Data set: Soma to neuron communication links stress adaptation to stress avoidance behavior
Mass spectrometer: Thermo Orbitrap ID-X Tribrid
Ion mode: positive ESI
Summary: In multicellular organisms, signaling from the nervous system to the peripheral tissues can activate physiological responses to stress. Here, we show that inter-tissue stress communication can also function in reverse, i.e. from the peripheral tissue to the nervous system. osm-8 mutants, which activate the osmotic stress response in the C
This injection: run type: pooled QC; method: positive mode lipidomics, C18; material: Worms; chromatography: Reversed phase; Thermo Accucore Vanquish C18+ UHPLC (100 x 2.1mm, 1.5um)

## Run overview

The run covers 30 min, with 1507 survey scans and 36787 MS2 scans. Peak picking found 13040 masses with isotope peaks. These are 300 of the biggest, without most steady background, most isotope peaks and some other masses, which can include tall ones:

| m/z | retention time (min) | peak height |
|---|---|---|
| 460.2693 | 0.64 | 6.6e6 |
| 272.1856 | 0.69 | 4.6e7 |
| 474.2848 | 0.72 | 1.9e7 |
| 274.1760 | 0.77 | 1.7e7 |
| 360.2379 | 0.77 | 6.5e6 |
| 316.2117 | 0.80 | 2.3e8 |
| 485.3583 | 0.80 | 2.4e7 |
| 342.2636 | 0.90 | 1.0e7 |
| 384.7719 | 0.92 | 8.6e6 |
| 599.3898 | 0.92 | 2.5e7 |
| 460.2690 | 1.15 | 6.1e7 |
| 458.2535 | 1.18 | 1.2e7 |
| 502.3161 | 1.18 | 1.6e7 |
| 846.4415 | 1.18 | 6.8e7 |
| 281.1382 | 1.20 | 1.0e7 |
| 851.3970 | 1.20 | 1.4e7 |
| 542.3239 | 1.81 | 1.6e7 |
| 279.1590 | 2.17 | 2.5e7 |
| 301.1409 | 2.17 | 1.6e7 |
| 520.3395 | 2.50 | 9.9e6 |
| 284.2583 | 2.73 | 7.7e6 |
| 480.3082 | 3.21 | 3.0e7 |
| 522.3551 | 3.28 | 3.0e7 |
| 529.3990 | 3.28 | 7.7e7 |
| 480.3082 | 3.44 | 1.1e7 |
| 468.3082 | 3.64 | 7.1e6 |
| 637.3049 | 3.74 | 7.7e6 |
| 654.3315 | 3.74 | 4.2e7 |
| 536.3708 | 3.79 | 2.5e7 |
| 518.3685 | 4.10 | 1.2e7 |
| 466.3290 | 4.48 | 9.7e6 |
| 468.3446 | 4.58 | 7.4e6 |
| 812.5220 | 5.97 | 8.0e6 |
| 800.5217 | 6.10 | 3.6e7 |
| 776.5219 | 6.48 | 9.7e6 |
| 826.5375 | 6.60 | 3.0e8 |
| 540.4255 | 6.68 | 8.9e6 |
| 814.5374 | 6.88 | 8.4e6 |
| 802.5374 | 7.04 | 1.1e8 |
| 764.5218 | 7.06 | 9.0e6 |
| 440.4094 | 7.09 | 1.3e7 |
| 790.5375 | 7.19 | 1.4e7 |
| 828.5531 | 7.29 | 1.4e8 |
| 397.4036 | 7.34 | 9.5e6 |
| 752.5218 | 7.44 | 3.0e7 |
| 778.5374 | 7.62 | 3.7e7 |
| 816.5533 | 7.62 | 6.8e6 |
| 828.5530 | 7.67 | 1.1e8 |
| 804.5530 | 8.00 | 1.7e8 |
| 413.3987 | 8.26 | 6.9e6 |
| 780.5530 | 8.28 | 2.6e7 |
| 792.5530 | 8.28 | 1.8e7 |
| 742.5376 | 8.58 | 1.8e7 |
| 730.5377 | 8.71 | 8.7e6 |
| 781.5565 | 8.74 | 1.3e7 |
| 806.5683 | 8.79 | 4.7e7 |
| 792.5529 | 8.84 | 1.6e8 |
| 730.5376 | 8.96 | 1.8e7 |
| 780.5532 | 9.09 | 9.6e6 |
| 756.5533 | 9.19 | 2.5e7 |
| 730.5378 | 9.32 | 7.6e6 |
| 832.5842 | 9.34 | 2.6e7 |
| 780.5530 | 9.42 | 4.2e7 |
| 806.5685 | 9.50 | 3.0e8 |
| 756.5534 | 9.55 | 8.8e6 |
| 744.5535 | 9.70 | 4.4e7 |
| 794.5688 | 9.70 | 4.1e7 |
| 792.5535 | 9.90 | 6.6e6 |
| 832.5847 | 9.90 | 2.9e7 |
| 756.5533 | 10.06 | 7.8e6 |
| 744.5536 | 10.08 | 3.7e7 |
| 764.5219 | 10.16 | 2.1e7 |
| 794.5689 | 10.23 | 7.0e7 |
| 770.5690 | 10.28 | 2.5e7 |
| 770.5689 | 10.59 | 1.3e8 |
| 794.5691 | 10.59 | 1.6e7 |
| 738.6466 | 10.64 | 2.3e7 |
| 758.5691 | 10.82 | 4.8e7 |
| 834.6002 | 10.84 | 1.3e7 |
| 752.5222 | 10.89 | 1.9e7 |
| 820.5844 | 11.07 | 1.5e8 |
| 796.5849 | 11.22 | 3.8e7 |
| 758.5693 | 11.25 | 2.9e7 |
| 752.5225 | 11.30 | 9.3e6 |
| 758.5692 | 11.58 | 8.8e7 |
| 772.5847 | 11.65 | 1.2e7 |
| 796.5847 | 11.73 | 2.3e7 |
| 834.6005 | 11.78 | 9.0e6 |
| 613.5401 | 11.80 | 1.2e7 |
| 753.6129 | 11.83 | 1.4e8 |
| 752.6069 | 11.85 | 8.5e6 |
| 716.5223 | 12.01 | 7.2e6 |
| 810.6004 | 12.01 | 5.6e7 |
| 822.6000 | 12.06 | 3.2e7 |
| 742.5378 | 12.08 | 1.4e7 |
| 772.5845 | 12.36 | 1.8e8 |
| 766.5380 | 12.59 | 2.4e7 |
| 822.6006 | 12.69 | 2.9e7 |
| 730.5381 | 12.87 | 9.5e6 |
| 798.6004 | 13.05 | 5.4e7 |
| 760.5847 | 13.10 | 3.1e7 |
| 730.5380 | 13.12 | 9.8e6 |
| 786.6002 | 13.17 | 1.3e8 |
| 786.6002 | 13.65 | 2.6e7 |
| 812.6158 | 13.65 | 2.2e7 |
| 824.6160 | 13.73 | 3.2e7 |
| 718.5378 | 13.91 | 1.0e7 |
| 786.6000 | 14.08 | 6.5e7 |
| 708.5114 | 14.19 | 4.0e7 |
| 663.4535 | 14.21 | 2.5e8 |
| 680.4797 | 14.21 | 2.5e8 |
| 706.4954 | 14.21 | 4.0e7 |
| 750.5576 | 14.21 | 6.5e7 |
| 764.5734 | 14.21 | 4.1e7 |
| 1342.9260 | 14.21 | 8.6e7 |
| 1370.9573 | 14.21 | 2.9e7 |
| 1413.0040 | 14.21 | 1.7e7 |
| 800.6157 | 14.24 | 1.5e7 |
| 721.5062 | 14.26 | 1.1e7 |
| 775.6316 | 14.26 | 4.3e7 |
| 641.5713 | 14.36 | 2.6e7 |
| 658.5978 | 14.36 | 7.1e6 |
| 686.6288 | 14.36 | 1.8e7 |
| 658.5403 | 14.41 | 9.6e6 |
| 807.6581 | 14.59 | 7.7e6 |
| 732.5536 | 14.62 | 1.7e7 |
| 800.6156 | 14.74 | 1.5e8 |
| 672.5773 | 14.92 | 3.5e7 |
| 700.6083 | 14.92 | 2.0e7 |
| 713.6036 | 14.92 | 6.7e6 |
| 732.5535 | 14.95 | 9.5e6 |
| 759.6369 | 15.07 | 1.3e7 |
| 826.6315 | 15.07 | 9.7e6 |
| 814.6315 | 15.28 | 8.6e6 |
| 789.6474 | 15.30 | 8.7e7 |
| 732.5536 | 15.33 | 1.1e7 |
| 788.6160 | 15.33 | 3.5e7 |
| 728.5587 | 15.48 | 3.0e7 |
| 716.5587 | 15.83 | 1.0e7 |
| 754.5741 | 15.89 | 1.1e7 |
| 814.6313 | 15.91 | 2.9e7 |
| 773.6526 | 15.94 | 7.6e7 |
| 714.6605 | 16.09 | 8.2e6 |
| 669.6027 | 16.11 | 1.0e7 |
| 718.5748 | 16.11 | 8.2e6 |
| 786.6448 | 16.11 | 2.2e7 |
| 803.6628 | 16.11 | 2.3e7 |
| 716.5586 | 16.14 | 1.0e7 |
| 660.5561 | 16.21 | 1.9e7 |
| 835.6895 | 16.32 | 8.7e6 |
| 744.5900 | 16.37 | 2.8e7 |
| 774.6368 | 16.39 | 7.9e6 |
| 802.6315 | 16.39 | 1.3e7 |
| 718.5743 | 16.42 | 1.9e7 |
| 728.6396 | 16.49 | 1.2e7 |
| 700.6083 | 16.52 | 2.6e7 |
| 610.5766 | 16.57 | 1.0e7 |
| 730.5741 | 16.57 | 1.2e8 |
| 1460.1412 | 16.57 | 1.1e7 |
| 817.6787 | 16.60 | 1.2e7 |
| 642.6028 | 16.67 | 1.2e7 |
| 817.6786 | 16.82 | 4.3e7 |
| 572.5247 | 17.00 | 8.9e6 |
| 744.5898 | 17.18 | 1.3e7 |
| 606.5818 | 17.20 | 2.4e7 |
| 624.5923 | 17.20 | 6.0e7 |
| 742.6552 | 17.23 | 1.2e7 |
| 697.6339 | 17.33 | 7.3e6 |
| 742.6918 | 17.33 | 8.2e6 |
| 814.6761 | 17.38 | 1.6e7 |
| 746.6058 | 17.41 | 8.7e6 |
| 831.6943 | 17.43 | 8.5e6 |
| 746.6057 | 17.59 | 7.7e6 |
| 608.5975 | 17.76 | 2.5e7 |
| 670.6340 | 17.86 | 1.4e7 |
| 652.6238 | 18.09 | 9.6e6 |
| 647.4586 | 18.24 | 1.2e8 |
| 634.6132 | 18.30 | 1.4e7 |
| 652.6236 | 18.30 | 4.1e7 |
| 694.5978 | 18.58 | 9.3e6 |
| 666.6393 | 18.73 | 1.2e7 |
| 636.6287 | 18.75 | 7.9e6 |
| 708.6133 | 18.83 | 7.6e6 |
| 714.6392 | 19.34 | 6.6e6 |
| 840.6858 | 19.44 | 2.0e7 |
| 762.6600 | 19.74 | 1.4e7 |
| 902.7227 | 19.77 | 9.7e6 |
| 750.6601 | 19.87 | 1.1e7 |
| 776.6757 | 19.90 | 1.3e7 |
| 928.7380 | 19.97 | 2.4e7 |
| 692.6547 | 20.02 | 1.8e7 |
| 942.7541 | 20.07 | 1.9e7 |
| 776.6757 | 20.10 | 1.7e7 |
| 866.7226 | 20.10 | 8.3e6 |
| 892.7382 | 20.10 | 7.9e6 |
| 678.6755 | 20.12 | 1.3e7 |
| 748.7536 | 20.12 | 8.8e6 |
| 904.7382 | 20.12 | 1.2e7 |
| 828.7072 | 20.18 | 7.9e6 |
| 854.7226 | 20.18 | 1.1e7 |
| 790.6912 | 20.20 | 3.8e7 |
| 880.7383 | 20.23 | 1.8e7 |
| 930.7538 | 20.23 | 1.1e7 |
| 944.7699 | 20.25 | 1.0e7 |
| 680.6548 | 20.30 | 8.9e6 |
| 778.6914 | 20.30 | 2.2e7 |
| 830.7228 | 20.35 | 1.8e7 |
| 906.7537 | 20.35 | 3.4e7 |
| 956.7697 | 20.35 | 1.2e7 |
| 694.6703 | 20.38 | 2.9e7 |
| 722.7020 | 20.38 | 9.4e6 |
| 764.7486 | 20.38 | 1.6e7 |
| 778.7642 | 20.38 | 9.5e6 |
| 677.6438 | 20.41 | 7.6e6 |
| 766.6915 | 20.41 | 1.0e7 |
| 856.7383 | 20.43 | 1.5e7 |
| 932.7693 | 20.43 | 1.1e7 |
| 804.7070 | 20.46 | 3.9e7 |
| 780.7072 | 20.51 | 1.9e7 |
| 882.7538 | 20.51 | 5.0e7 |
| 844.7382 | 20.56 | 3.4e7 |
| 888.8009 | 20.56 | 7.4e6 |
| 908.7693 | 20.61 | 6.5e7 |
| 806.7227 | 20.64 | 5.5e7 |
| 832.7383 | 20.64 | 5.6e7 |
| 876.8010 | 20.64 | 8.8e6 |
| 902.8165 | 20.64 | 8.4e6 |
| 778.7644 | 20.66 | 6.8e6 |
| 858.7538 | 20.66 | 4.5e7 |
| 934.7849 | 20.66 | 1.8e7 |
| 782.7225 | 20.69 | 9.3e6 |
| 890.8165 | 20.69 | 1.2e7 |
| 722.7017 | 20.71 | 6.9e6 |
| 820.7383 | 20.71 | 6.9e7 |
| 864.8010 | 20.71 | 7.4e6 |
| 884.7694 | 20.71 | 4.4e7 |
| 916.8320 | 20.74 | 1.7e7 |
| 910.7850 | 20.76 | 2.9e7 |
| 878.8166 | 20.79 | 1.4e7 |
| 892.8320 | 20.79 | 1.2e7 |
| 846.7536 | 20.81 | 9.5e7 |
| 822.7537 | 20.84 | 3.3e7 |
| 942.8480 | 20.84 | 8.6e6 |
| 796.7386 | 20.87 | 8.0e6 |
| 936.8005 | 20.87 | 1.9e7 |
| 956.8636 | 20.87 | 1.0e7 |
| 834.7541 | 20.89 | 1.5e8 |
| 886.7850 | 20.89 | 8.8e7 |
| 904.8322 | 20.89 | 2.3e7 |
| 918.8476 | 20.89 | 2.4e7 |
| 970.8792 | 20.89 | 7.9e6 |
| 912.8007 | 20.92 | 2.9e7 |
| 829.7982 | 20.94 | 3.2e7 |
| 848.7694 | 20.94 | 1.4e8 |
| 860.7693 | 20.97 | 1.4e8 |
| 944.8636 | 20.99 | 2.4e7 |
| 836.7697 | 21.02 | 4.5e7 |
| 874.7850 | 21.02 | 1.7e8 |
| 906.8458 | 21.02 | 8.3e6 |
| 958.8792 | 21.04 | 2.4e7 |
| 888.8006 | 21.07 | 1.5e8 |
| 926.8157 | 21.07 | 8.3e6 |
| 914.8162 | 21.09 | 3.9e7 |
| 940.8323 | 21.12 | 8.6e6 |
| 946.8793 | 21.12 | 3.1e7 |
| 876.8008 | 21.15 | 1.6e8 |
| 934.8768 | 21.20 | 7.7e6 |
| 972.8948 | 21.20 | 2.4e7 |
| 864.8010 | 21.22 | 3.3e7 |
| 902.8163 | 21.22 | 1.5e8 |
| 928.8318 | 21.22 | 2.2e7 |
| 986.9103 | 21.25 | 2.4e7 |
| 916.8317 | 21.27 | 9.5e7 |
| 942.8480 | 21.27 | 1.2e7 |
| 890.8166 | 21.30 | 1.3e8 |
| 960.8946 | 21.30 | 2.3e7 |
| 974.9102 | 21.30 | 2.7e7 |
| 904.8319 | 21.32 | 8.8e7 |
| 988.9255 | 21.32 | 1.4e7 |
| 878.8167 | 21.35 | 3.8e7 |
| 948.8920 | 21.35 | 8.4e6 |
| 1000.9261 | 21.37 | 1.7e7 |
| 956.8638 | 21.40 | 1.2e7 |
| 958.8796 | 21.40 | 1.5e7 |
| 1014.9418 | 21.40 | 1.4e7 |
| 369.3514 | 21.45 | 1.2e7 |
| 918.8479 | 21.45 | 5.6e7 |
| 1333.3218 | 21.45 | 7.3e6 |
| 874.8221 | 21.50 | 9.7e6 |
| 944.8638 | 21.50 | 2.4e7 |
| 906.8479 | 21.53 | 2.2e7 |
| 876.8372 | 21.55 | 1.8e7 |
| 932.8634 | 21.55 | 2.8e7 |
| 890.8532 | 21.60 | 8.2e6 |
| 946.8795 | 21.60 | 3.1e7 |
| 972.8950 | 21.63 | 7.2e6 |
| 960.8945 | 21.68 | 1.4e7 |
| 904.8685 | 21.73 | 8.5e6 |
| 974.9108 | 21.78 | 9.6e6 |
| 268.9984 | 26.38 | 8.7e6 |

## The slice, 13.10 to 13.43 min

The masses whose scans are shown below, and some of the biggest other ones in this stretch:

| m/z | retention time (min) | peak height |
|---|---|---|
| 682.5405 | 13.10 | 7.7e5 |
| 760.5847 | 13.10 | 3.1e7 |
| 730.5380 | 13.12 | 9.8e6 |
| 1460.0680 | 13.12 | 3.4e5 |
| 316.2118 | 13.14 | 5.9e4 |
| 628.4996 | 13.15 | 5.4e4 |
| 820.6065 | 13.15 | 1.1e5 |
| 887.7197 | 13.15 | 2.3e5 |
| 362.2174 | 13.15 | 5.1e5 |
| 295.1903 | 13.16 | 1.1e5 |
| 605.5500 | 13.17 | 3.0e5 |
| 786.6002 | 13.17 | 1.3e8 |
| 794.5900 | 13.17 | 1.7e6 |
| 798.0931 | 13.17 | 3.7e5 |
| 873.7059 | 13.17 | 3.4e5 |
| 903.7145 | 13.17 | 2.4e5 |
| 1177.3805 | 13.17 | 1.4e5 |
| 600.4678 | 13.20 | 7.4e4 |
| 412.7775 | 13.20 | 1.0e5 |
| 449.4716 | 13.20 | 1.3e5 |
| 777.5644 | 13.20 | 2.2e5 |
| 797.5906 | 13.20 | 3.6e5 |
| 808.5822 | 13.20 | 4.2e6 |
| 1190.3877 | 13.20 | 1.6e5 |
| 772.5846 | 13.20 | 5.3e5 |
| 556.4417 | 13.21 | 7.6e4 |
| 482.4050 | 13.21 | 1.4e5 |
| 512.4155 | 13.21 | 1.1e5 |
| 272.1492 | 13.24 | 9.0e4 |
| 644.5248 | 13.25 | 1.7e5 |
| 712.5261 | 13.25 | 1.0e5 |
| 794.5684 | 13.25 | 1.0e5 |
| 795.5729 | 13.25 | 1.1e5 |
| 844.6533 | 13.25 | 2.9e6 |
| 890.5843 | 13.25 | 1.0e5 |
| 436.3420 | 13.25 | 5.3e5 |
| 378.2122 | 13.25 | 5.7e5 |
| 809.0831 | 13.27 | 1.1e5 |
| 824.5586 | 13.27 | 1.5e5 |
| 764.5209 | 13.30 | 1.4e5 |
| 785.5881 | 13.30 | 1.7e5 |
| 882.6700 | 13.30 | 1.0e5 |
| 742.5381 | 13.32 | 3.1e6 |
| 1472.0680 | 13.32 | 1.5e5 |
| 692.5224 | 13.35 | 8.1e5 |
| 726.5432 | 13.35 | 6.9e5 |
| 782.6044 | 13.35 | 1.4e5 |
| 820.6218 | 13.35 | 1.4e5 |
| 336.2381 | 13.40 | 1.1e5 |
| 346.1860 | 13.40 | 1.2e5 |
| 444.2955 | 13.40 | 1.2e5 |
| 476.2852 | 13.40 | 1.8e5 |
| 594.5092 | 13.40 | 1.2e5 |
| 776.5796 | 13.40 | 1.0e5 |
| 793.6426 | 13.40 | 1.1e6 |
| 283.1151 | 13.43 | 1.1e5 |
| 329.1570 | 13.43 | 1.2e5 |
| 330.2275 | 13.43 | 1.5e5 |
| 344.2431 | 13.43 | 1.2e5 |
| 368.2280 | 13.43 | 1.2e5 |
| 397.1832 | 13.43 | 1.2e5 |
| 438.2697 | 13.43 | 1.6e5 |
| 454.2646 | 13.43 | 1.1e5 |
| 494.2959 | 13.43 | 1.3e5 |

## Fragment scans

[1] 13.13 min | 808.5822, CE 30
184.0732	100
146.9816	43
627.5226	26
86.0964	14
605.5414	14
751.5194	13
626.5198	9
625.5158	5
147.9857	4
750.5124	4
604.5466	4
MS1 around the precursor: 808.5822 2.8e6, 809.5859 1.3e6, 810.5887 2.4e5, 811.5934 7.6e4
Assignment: Best ion formula, uncertain: C44H84NNaO8P+. Class: Glycerophospholipids. This scan alone may not settle the call.
Assigned peaks:
146.9816 C2H5NaO4P+
86.0964 C5H12N+

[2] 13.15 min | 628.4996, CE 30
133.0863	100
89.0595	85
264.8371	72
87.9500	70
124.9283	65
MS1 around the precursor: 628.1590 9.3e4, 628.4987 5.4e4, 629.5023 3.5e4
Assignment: Best ion formula, uncertain: C32H70NO10+. Some main peaks are unassigned, so the spectrum may be mixed. The spectrum may be mixed.

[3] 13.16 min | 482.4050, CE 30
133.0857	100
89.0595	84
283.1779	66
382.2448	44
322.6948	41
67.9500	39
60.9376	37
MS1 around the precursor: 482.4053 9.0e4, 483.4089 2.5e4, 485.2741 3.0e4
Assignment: The ion is C25H56NO7+. This scan alone may not settle the call.

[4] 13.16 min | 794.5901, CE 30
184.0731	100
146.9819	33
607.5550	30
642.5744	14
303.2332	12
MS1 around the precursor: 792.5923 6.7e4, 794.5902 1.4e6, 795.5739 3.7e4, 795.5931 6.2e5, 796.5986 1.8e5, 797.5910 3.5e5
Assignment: Best ion formula, uncertain: C42H85NO10P+. Class: Glycerophospholipids.
Assigned peaks:
184.0731 C5H15NO4P+

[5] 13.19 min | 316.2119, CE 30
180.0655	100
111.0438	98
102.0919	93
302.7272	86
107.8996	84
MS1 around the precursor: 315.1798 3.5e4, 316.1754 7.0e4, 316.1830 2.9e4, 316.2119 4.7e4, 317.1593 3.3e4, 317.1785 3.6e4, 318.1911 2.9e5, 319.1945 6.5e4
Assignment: Best ion formula, uncertain: C16H30NO5+. This scan alone may not settle the call. Some main peaks are unassigned, so the spectrum may be mixed. The spectrum may be mixed.

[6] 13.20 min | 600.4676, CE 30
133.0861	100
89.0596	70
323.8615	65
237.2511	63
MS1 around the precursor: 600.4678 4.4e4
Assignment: [M+NH4]+ of C30H62O10; a weak lead is Polidocanol, CCCCCCCCCCCCOCCOCCOCCOCCOCCOCCOCCOCCOCCO or something close to it.
Assigned peaks:
133.0861 C6H13O3+
89.0596 C4H9O2+
Possible structures for C30H62O10 [M+NH4]+ (probability):
Polidocanol, CCCCCCCCCCCCOCCOCCOCCOCCOCCOCCOCCOCCOCCO, p=0.32
CCCCCCOCCOCCOCCOCCOCCOCCOCCOCCOCCOCCCCCC, p=0.07
CCCCCCCOCCOCCOCCOCCOCCOCCOCCOCCOCCOCCCCC, p=0.06
something else, p=0.55

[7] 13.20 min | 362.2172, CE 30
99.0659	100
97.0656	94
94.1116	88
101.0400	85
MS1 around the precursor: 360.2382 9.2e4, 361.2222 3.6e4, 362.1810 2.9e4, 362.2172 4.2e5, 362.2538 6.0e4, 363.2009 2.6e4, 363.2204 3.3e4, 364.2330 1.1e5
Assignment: The ion is C17H32NO7+. This scan alone may not settle the call.

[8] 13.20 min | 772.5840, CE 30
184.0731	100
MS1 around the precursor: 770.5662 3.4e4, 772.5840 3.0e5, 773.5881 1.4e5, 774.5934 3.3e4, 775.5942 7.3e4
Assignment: C43H83NO8P+; most likely C43H82NO8P as [M+H]+. No structure assigned. Class: Glycerophospholipids.
Assigned peaks:
184.0731 C5H15NO4P+

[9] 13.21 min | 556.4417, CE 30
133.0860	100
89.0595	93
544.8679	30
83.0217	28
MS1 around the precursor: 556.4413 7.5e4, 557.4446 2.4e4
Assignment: C28H62NO9+; most likely C28H58O9 as [M+NH4]+. No structure assigned. Class: Organooxygen compounds.
Assigned peaks:
133.0860 C6H13O3+
89.0595 C4H9O2+
Possible structures for C28H58O9 [M+NH4]+ (probability):
Octaethylene glycol monododecyl ether, CCCCCCCCCCCCOCCOCCOCCOCCOCCOCCOCCOCCO, p=0.30
CCCCCCOCCOCCOCCOCCOCCOCCOCCOCCOCCCCCC, p=0.06
CCCCCCCOCCOCCOCCOCCOCCOCCOCCOCCOCCCCC, p=0.04
something else, p=0.60

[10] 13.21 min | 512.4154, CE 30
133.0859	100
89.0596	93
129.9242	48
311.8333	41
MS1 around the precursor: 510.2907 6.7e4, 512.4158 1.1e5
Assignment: C26H58NO8+; most likely C26H54O8 as [M+NH4]+. No structure assigned. Class: Organooxygen compounds.
Assigned peaks:
133.0859 C6H13O3+
89.0596 C4H9O2+
Possible structures for C26H54O8 [M+NH4]+ (probability):
Dodecylheptaglycol, CCCCCCCCCCCCOCCOCCOCCOCCOCCOCCOCCO, p=0.29
CCCCCCOCCOCCOCCOCCOCCOCCOCCOCCCCCC, p=0.10
CCCCCCCOCCOCCOCCOCCOCCOCCOCCOCCCCC, p=0.08
something else, p=0.53

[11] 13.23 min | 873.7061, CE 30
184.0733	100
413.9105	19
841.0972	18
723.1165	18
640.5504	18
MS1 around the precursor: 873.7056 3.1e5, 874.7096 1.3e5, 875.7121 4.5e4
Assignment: Best ion formula, uncertain: C49H98N2O8P+.
Assigned peaks:
184.0733 C5H15NO4P+

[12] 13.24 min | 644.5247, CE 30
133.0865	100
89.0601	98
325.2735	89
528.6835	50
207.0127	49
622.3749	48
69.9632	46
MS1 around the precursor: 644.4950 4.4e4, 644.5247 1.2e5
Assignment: Best ion formula, uncertain: C40H70NO5+. Class: Glycerolipids.
Assigned peaks:
325.2735 C20H37O3+

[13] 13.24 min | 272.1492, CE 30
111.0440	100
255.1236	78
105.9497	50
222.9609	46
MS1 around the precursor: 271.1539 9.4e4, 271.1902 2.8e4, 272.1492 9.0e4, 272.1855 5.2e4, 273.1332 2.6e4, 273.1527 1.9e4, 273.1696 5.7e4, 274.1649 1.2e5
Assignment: Best ion formula, uncertain: C13H22NO5+. This scan alone may not settle the call.

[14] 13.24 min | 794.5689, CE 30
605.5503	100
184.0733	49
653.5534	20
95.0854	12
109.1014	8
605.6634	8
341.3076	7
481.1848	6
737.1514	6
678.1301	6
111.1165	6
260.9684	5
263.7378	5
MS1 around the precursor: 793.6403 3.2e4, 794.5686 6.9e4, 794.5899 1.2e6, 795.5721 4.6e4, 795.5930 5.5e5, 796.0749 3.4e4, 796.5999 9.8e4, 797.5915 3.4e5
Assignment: Best ion formula, uncertain: C45H81NO8P+. Class: Glycerophospholipids. The spectrum may be mixed.
Assigned peaks:
605.5503 C39H73O4+
184.0733 C5H15NO4P+
111.1165 C8H15+
109.1014 C8H13+
95.0854 C7H11+

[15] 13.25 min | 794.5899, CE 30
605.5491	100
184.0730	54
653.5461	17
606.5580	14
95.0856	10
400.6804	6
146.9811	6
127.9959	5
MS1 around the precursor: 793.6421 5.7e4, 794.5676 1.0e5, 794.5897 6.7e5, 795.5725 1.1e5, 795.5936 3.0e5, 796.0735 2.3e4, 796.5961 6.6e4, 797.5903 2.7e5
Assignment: Best ion formula, uncertain: C42H85NO10P+. Class: Glycerophospholipids.
Assigned peaks:
653.5461 C36H78O7P+
606.5580 C35H77NO4P+
605.5491 C39H73O4+
184.0730 C5H15NO4P+
95.0856 C7H11+

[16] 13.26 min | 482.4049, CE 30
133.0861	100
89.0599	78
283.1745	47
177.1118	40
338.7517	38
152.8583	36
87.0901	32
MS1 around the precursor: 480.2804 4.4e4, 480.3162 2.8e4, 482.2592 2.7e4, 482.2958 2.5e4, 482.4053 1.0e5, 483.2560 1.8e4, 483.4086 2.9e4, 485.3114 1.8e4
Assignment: [M+NH4]+ of C25H52O7; a weak lead is CCCCCCCCCCCCCOCCOCCOCCOCCOCCOCCO or something close to it. Class: Organooxygen compounds.
Assigned peaks:
283.1745 C12H27O7+
Possible structures for C25H52O7 [M+NH4]+ (probability):
CCCCCCCCCCCCCOCCOCCOCCOCCOCCOCCO, p=0.44
something else, p=0.56

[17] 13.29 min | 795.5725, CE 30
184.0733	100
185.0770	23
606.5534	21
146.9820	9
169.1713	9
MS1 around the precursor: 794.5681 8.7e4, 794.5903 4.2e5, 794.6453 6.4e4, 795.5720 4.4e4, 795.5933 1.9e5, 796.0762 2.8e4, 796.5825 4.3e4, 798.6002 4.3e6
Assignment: Best ion formula, uncertain: C45H81NO8P+. The spectrum may be mixed.

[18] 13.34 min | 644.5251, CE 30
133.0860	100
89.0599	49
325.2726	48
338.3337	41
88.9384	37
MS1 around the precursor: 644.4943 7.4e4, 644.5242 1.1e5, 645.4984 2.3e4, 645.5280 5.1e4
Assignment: Best ion formula, uncertain: C40H70NO5+.
Assigned peaks:
325.2726 C20H37O3+

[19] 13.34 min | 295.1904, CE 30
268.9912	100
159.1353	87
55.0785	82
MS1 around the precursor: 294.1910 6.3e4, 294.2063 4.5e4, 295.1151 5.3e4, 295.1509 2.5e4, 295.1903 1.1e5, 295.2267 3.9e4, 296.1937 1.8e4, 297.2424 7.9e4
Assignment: Best ion formula, uncertain: C17H27O4+. This scan alone may not settle the call. Some main peaks are unassigned, so the spectrum may be mixed. The spectrum may be mixed.

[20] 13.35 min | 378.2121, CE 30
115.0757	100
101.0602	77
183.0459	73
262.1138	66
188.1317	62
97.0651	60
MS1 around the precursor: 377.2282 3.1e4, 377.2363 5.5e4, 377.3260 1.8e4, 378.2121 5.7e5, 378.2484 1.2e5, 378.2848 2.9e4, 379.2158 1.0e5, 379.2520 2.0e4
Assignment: C17H32NO8+; most likely C17H28O8 as [M+NH4]+. No structure assigned. This scan alone may not settle the call.
Assigned peaks:
115.0757 C6H11O2+
101.0602 C5H9O2+
97.0651 C6H9O+

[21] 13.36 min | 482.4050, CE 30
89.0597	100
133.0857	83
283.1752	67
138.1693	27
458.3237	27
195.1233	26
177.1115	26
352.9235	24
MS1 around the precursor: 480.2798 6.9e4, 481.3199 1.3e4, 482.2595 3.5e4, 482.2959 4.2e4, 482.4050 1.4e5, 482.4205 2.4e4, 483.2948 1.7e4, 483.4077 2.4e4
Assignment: C25H56NO7+; most likely C25H52O7 as [M+NH4]+. No structure assigned. Class: Organooxygen compounds.
Assigned peaks:
283.1752 C12H27O7+
195.1233 C8H19O5+
Possible structures for C25H52O7 [M+NH4]+ (probability):
CCCCCCCCCCCCCOCCOCCOCCOCCOCCOCCO, p=0.28
CCCCCCCCCCCC(C)OCCOCCOCCOCCOCCOCCO (in silico), p=0.06
something else, p=0.66

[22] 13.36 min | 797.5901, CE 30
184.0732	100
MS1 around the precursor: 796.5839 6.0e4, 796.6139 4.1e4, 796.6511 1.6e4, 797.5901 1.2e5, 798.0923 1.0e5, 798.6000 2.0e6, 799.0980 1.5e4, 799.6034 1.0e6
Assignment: Best ion formula, uncertain: C45H83NO8P+.

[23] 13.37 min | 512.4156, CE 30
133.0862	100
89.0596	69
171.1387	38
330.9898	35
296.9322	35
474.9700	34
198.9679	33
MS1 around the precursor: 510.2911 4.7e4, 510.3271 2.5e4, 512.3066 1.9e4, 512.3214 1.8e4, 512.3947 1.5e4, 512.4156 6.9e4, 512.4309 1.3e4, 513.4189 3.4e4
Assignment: Best ion formula, uncertain: C26H58NO8+.

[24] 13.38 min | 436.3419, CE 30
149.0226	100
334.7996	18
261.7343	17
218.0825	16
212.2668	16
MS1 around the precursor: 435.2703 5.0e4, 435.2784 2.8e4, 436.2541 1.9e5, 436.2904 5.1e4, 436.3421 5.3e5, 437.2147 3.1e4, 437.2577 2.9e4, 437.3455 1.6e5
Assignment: Best ion formula, uncertain: C26H46NO4+. Class: Benzene and substituted derivatives.
Assigned peaks:
149.0226 C8H5O3+

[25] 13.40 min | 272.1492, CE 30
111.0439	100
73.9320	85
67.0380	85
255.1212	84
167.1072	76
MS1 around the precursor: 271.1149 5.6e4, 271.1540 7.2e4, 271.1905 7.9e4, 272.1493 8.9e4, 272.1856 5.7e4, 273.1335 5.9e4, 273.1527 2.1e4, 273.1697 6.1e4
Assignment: Best ion formula, uncertain: C13H22NO5+.

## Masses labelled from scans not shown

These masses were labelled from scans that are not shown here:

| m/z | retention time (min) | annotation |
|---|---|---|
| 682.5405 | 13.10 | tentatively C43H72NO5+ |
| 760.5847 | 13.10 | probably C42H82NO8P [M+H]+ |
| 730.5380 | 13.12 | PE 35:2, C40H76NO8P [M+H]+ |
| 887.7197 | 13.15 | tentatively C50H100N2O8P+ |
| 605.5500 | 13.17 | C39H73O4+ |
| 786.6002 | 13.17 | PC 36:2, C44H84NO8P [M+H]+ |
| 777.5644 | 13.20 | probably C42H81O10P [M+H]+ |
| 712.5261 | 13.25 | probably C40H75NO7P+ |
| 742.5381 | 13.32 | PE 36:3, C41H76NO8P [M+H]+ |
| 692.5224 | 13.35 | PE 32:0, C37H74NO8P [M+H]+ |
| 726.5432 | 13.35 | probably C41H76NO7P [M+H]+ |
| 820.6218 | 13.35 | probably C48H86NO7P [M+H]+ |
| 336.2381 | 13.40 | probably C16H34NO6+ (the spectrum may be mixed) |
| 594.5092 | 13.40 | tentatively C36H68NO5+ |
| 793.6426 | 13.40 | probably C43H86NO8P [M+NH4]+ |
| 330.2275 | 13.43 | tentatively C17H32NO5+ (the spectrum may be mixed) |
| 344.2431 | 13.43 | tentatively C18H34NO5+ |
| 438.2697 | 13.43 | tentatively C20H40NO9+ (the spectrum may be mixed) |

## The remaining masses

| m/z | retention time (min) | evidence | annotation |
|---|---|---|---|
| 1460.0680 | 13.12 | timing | probably [2M+H]+ of the molecule that gives 730.5380 (PE 35:2) |
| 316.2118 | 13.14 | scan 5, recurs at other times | tentatively C16H30NO5+ (the spectrum may be mixed) (perhaps background, or a peak's tail) |
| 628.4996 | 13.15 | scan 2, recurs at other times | tentatively C32H70NO10+ (the spectrum may be mixed) (perhaps background, or a peak's tail) |
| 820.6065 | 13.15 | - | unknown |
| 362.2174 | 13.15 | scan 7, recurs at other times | probably C17H32NO7+ (perhaps background, or a peak's tail) |
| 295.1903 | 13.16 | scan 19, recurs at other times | tentatively C17H27O4+ (the spectrum may be mixed) (perhaps background, or a peak's tail) |
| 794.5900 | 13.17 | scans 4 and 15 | tentatively C42H85NO10P+ |
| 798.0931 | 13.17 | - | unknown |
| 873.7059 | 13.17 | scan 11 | tentatively C49H98N2O8P+ |
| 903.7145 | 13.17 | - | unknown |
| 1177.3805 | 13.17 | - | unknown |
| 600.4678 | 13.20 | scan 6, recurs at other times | tentatively Polidocanol or an isomer, C30H62O10 [M+NH4]+, usually a lab contaminant (perhaps background, or a peak's tail) |
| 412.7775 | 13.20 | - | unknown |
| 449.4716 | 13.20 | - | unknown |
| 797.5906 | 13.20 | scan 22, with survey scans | probably an isotope peak of 794.5900 |
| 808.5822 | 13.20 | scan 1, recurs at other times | tentatively C44H84NNaO8P+ (perhaps background, or a peak's tail) |
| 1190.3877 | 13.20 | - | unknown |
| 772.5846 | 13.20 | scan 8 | probably C43H82NO8P [M+H]+ |
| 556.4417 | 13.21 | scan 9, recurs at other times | probably C28H58O9 [M+NH4]+ (perhaps background, or a peak's tail) |
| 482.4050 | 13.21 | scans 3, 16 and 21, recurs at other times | tentatively CCCCCCCCCCCCCOCCOCCOCCOCCOCCOCCO or an isomer, C25H52O7 [M+NH4]+, usually a lab contaminant (perhaps background, or a peak's tail) |
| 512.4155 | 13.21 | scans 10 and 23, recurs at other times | probably C26H54O8 [M+NH4]+ (perhaps background, or a peak's tail) |
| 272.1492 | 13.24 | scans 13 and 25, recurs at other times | tentatively C13H22NO5+ (perhaps background, or a peak's tail) |
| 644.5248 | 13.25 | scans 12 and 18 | tentatively C40H70NO5+ |
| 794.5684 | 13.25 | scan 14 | tentatively C45H81NO8P+ (the spectrum may be mixed) |
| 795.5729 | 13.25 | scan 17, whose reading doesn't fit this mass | unknown |
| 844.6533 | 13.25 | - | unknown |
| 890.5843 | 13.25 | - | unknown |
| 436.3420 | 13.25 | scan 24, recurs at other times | tentatively C26H46NO4+ (perhaps background, or a peak's tail) |
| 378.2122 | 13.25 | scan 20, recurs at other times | probably C17H28O8 [M+NH4]+ (perhaps background, or a peak's tail) |
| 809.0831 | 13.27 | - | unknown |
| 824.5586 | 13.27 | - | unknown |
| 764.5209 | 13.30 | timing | probably [M+Na]+ of the molecule that gives 742.5381 (PE 36:3) |
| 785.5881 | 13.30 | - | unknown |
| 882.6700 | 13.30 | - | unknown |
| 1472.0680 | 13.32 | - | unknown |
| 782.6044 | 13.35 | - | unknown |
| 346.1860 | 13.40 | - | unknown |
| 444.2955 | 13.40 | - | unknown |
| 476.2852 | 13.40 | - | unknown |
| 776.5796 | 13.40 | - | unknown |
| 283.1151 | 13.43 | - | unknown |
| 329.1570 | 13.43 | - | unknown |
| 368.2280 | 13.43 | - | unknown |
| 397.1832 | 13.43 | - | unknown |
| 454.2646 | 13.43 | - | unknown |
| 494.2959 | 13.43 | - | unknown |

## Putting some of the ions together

- At 13.12 min, 2 masses probably come from one molecule, PE 35:2 (C40H76NO8P): 730.5380 [M+H]+ and 1460.0680 [2M+H]+.
- At 13.32 min, 2 masses probably come from one molecule, PE 36:3 (C41H76NO8P): 742.5381 [M+H]+ and 764.5209 [M+Na]+.